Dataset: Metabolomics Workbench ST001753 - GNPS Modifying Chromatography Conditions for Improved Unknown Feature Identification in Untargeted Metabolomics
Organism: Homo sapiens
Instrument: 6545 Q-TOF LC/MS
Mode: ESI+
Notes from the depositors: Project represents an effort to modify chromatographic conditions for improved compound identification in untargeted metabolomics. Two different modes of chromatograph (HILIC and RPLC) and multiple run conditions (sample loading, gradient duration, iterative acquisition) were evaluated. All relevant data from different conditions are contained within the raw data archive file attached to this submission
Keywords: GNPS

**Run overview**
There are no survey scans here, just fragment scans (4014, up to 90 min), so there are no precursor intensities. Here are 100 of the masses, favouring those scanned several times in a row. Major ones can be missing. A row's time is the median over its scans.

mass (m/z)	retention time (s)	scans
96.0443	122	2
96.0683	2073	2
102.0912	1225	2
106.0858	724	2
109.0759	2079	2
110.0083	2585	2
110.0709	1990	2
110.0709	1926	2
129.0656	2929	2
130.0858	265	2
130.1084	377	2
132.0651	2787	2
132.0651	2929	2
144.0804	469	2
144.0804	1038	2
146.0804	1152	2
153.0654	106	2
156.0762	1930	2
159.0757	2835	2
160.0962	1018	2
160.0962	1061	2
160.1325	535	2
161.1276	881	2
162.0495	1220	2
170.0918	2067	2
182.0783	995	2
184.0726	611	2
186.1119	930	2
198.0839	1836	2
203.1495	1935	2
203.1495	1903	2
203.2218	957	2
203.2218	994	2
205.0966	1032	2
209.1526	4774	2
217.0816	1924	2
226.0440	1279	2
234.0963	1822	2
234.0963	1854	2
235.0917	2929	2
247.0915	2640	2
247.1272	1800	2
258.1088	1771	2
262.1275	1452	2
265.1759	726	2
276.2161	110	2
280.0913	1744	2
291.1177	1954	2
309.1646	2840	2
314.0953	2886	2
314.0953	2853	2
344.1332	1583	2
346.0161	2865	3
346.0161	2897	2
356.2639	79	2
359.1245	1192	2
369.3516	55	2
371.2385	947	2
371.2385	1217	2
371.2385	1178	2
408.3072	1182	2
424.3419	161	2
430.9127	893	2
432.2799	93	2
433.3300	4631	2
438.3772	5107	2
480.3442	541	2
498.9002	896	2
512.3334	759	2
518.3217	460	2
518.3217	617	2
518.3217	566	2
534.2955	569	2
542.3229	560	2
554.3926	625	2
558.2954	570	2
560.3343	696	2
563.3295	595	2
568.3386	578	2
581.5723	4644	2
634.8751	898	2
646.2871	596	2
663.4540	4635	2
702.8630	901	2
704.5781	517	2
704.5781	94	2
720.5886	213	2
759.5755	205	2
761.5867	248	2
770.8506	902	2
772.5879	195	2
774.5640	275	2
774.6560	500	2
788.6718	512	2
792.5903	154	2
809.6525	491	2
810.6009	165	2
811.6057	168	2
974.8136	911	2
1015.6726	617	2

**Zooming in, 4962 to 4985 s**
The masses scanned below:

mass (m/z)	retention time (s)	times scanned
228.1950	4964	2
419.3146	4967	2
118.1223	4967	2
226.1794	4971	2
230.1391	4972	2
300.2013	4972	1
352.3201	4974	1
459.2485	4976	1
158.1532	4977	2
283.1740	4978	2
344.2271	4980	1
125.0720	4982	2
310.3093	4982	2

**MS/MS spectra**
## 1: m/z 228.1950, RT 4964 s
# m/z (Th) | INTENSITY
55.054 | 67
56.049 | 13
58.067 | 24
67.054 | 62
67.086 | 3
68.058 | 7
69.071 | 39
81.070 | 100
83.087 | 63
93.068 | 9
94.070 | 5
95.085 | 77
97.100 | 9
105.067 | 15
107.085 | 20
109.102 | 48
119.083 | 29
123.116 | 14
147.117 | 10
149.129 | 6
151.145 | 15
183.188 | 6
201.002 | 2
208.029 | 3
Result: Ion formula C13H26NO2+; adduct and structure open.
Fragment ions: m/z 55.054 C4H7+; m/z 56.049 C3H6N+; m/z 67.054 C5H7+; m/z 81.070 C6H9+; m/z 95.085 C7H11+; m/z 97.100 C7H13+; m/z 107.085 C8H11+; m/z 123.116 C9H15+; m/z 147.117 C11H15+

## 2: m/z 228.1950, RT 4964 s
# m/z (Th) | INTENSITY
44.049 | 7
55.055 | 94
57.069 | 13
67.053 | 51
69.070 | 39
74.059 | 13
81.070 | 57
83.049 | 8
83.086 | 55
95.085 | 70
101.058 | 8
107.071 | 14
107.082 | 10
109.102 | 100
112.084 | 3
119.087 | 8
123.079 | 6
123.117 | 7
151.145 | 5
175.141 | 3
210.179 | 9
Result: Ion C13H26NO2+, likely [M+H]+ of C13H25NO2; structure open.
Fragment ions: m/z 44.049 C2H6N+; m/z 55.055 C4H7+; m/z 57.069 C4H9+; m/z 69.070 C5H9+; m/z 74.059 C3H8NO+; m/z 81.070 C6H9+; m/z 83.049 C5H7O+; m/z 83.086 C6H11+; m/z 95.085 C7H11+; m/z 109.102 C8H13+; m/z 123.117 C9H15+

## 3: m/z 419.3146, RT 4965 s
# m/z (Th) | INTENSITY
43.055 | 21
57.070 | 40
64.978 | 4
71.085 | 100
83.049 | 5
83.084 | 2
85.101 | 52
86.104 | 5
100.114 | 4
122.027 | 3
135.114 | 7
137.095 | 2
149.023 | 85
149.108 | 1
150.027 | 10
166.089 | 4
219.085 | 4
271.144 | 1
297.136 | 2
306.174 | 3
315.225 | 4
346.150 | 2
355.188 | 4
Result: [M+H]+, C26H42O4, CC(CCOC(=O)c1ccccc1C(=O)OCCC(C)CC(C)(C)C)CC(C)(C)C, Bis(3,5,5-trimethylhexyl) phthalate [level 2] The spectrum does not separate it from Maxacalcitol (C=C1C(=CC=C2CCCC3(C)C2CCC3C(C)OCCC(C)(C)O)CC(O)CC1O).
Fragment ions: m/z 43.055 C3H7+; m/z 57.070 C4H9+; m/z 71.085 C5H11+; m/z 85.101 C6H13+; m/z 149.023 C8H5O3+

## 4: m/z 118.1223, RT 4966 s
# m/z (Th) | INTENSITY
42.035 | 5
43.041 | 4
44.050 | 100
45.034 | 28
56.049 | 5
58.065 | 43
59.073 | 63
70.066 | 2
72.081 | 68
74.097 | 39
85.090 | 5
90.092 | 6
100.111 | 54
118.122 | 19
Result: Putatively N,N-Diethylethanolamine (C6H15NO, [M+H]+): CCN(CC)CCO. Class: Organonitrogen compounds.
Fragment ions: m/z 44.050 C2H6N+ loss of C4H10O; m/z 45.034 C2H5O+ loss of C4H11N; m/z 56.049 C3H6N+; m/z 58.065 C3H8N+ loss of C3H8O; m/z 72.081 C4H10N+ loss of C2H6O; m/z 74.097 C4H12N+ loss of C2H4O; m/z 100.111 C6H14N+ loss of H2O; m/z 118.122 precursor

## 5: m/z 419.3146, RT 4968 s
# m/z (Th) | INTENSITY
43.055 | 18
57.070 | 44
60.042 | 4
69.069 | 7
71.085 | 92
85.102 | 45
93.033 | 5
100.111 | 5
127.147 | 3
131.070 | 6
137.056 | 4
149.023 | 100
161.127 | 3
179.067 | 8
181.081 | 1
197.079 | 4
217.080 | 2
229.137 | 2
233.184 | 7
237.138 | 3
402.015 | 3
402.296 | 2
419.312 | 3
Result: Neutral formula C26H42O4 ([M+H]+); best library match Bis(3,5,5-trimethylhexyl) phthalate, SMILES CC(CCOC(=O)c1ccccc1C(=O)OCCC(C)CC(C)(C)C)CC(C)(C)C. Could also be Maxacalcitol (C=C1C(=CC=C2CCCC3(C)C2CCC3C(C)OCCC(C)(C)O)CC(O)CC1O).
Fragment ions: m/z 43.055 C3H7+; m/z 57.070 C4H9+; m/z 71.085 C5H11+; m/z 85.102 C6H13+; m/z 149.023 C8H5O3+; m/z 419.312 precursor

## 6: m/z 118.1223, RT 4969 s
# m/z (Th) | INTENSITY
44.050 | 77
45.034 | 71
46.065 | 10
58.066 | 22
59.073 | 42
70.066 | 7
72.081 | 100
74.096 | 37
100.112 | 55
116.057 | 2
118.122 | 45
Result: [M+H]+, C6H15NO, CCN(CC)CCO, N,N-Diethylethanolamine [level 2].
Fragment ions: m/z 44.050 C2H6N+ loss of C4H10O; m/z 45.034 C2H5O+ loss of C4H11N; m/z 46.065 C2H8N+ loss of C4H8O; m/z 58.066 C3H8N+ loss of C3H8O; m/z 72.081 C4H10N+ loss of C2H6O; m/z 74.096 C4H12N+ loss of C2H4O; m/z 100.112 C6H14N+ loss of H2O; m/z 118.122 precursor

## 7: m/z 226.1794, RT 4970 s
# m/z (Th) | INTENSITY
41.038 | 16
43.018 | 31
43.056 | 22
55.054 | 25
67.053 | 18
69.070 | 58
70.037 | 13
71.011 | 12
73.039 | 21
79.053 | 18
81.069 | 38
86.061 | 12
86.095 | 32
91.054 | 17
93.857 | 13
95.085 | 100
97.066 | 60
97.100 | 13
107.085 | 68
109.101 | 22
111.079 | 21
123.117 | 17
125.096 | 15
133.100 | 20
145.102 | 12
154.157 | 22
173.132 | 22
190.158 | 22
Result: Ion formula C13H24NO2+; adduct and structure open.
Fragment ions: m/z 41.038 C3H5+; m/z 43.018 C2H3O+; m/z 55.054 C4H7+; m/z 69.070 C5H9+; m/z 81.069 C6H9+; m/z 91.054 C7H7+; m/z 95.085 C7H11+; m/z 107.085 C8H11+; m/z 109.101 C8H13+; m/z 123.117 C9H15+; m/z 125.096 C8H13O+; m/z 133.100 C10H13+; m/z 145.102 C11H13+; m/z 173.132 C13H17+ loss of 2 H2O + NH3; m/z 190.158 C13H20N+ loss of 2 H2O

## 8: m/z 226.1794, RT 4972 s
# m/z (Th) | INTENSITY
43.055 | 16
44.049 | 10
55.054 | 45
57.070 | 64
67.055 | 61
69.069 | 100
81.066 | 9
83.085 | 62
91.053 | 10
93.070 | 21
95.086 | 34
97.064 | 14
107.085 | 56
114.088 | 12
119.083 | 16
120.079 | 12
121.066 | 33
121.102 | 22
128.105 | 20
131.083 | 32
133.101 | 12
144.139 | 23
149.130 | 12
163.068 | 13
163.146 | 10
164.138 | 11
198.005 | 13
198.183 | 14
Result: Ion formula C13H24NO2+; adduct and structure open.
Fragment ions: m/z 43.055 C3H7+; m/z 44.049 C2H6N+; m/z 55.054 C4H7+; m/z 57.070 C4H9+; m/z 67.055 C5H7+; m/z 69.069 C5H9+; m/z 83.085 C6H11+; m/z 91.053 C7H7+; m/z 93.070 C7H9+; m/z 95.086 C7H11+; m/z 97.064 C6H9O+; m/z 107.085 C8H11+; m/z 121.102 C9H13+; m/z 133.101 C10H13+; m/z 144.139 C8H18NO+ loss of C5H6O

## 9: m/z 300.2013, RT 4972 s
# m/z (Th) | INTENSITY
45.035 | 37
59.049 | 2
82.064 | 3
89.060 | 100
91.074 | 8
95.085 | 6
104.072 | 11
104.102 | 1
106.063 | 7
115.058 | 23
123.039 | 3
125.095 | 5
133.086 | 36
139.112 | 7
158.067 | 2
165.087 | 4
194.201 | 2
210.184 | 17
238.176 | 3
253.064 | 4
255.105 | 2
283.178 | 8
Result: Likely Hexaethylene glycol, OCCOCCOCCOCCOCCOCCO (C12H26O7, [M+NH4]+).
Fragment ions: m/z 89.060 C4H9O2+ (*CCOCCO); m/z 95.085 C7H11+; m/z 133.086 C6H13O3+ (*CCOCCOCCO); m/z 139.112 C9H15O+
Structure candidates for C12H26O7 [M+NH4]+, most likely first: Hexaethylene glycol, OCCOCCOCCOCCOCCOCCO: 0.86; other: 0.14

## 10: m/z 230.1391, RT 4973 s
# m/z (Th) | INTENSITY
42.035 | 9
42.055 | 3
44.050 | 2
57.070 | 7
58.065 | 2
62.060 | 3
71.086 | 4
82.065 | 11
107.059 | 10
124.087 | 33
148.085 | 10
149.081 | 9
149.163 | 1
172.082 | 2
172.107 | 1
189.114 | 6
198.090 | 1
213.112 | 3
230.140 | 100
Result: Ion formula C12H16N5+; adduct and structure open. Likely class: Diazines.
Fragment ions: m/z 44.050 C2H6N+; m/z 57.070 C4H9+; m/z 58.065 C3H8N+; m/z 71.086 C5H11+; m/z 82.065 C5H8N+; m/z 124.087 C6H10N3+; m/z 149.081 C7H9N4+ loss of C5H7N; m/z 189.114 C10H13N4+ loss of C2H3N; m/z 213.112 C12H13N4+ loss of NH3; m/z 230.140 precursor

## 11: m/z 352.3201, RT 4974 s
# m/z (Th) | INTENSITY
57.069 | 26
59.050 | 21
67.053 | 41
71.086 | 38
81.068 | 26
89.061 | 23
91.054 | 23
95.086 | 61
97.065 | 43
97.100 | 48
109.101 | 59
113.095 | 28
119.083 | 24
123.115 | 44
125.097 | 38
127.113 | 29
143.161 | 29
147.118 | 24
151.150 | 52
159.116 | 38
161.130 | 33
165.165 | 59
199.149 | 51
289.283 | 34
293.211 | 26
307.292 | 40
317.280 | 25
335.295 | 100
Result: Ion formula C22H42NO2+; adduct and structure open.

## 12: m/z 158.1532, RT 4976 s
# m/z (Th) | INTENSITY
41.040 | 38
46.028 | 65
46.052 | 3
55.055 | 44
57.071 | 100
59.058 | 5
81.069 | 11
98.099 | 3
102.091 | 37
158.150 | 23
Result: Ion C9H20NO+, likely [M+H]+ of C9H19NO; structure open.
Fragment ions: m/z 46.028 CH4NO+; m/z 55.055 C4H7+; m/z 57.071 C4H9+; m/z 102.091 C5H12NO+ loss of C4H8

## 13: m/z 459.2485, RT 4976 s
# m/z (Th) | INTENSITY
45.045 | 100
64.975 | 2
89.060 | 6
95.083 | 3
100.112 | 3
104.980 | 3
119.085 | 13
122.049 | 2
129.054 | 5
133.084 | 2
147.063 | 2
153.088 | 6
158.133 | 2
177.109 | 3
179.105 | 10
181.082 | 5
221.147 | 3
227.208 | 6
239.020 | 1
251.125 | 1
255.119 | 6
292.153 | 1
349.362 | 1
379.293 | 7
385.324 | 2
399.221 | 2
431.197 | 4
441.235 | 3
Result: Ion formula probably C26H31N6O2+. This spectrum alone may not be enough to confirm it.
Fragment ions: m/z 119.085 C9H11+; m/z 181.082 C6H9N6O+

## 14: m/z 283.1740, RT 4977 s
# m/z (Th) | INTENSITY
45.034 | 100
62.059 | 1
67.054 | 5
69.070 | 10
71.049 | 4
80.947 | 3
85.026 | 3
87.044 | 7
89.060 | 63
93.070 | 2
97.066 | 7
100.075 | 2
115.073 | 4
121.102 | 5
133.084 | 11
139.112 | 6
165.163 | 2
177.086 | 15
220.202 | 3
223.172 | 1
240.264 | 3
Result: [M+H]+ of C12H26O7: Hexaethylene glycol, OCCOCCOCCOCCOCCOCCO.
Fragment ions: m/z 45.034 C2H5O+; m/z 67.054 C5H7+; m/z 69.070 C5H9+; m/z 87.044 C4H7O2+; m/z 89.060 C4H9O2+ (*CCOCCO); m/z 121.102 C9H13+; m/z 139.112 C9H15O+
Structure candidates for C12H26O7 [M+H]+, most likely first: Hexaethylene glycol, OCCOCCOCCOCCOCCOCCO: 0.93; other: 0.07

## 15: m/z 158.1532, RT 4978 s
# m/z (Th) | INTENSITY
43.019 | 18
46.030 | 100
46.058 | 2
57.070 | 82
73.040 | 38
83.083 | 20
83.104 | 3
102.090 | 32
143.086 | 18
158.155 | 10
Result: Ion formula C9H20NO+; adduct and structure open. This scan alone may not settle the call.

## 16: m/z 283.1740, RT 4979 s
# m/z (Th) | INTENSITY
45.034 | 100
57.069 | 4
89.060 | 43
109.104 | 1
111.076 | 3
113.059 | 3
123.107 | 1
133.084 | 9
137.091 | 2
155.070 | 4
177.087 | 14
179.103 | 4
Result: [M+H]+ of C12H26O7: Hexaethylene glycol, OCCOCCOCCOCCOCCOCCO. Likely class: Organooxygen compounds.
Fragment ions: m/z 45.034 C2H5O+; m/z 57.069 C4H9+; m/z 89.060 C4H9O2+ (*CCOCCO)
Structure candidates for C12H26O7 [M+H]+, most likely first: Hexaethylene glycol, OCCOCCOCCOCCOCCOCCO: 0.96; other: 0.04

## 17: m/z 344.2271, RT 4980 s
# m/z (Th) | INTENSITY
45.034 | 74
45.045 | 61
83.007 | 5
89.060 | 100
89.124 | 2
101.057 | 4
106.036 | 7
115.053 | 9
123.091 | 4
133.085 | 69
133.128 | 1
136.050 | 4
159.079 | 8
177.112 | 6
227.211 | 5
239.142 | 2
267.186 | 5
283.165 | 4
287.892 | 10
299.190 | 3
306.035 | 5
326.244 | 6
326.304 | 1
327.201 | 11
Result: [M+NH4]+ of C14H30O8: heptaethylene glycol, OCCOCCOCCOCCOCCOCCOCCO. Likely class: Organooxygen compounds.
Fragment ions: m/z 45.034 C2H5O+; m/z 89.060 C4H9O2+ (*CCOCCO); m/z 115.053 C9H7+; m/z 133.085 C6H13O3+ (*CCOCCOCCO); m/z 159.079 C11H11O+; m/z 177.112 C8H17O4+ (*CCOCCOCCOCCO); m/z 327.201 C14H31O8+ loss of NH3
Structure candidates for C14H30O8 [M+NH4]+, most likely first: heptaethylene glycol, OCCOCCOCCOCCOCCOCCOCCO: 0.95; other: 0.05

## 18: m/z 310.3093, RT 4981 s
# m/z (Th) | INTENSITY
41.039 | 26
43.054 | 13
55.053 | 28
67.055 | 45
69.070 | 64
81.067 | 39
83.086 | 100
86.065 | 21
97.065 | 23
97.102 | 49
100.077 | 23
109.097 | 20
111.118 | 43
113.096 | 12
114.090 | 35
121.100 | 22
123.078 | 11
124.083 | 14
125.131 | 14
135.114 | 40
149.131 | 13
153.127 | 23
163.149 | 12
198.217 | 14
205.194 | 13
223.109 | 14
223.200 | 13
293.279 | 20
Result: A weak lead: FA 20:1 amide, C20H39NO, [M+H]+.
Fragment ions: m/z 41.039 C3H5+; m/z 43.054 C3H7+; m/z 55.053 C4H7+; m/z 67.055 C5H7+; m/z 69.070 C5H9+; m/z 83.086 C6H11+; m/z 97.065 C6H9O+; m/z 97.102 C7H13+; m/z 113.096 C7H13O+; m/z 121.100 C9H13+; m/z 149.131 C11H17+; m/z 153.127 C10H17O+; m/z 163.149 C12H19+

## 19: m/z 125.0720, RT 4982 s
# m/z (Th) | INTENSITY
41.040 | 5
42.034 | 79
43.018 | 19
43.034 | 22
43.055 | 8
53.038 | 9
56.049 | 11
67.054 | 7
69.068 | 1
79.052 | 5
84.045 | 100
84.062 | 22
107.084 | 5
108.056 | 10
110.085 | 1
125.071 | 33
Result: Ion formula C6H9N2O+; adduct and structure open.
Fragment ions: m/z 42.034 C2H4N+ loss of C4H5NO; m/z 43.018 C2H3O+ loss of C4H6N2; m/z 43.055 C3H7+ loss of C3H2N2O; m/z 53.038 C4H5+ loss of C2H4N2O; m/z 56.049 C3H6N+ loss of C3H3NO; m/z 67.054 C5H7+ loss of CH2N2O; m/z 84.045 C4H6NO+ loss of C2H3N; m/z 125.071 precursor

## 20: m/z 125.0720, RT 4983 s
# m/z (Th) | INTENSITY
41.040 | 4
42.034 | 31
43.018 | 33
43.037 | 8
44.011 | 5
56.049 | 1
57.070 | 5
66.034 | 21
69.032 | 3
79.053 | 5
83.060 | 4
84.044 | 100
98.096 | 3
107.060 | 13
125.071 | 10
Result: Ion formula C6H9N2O+; adduct and structure open.
Fragment ions: m/z 42.034 C2H4N+ loss of C4H5NO; m/z 43.018 C2H3O+ loss of C4H6N2; m/z 57.070 C4H9+ loss of C2N2O; m/z 66.034 C4H4N+ loss of C2H5NO; m/z 84.044 C4H6NO+ loss of C2H3N; m/z 107.060 C6H7N2+ loss of H2O; m/z 125.071 precursor

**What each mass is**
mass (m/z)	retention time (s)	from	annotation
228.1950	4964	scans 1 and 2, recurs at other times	probably C13H25NO2 [M+H]+ (perhaps background, or a peak's tail)
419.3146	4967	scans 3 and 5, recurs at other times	putatively Bis(3,5,5-trimethylhexyl) phthalate or an isomer, C26H42O4 [M+H]+, usually a lab contaminant (perhaps background, or a peak's tail)
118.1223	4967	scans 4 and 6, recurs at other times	putatively N,N-Diethylethanolamine, C6H15NO [M+H]+, usually a lab contaminant (perhaps background, or a peak's tail)
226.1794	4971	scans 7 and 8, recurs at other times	C13H24NO2+ (perhaps background, or a peak's tail)
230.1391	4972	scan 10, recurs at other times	C12H16N5+ (perhaps background, or a peak's tail)
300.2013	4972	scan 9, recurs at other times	likely Hexaethylene glycol, C12H26O7 [M+NH4]+, usually a lab contaminant (perhaps background, or a peak's tail)
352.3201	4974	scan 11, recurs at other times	probably C22H42NO2+ (perhaps background, or a peak's tail)
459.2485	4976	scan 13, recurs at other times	tentatively C26H31N6O2+ (perhaps background, or a peak's tail)
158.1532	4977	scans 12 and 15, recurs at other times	probably C9H19NO [M+H]+ (perhaps background, or a peak's tail)
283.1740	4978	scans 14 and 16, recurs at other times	Hexaethylene glycol, C12H26O7 [M+H]+, usually a lab contaminant (perhaps background, or a peak's tail)
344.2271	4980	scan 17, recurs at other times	heptaethylene glycol, C14H30O8 [M+NH4]+, usually a lab contaminant (perhaps background, or a peak's tail)
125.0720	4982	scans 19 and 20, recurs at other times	C6H9N2O+ (perhaps background, or a peak's tail)
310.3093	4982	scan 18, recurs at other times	tentatively FA 20:1 amide, C20H39NO [M+H]+ (perhaps background, or a peak's tail)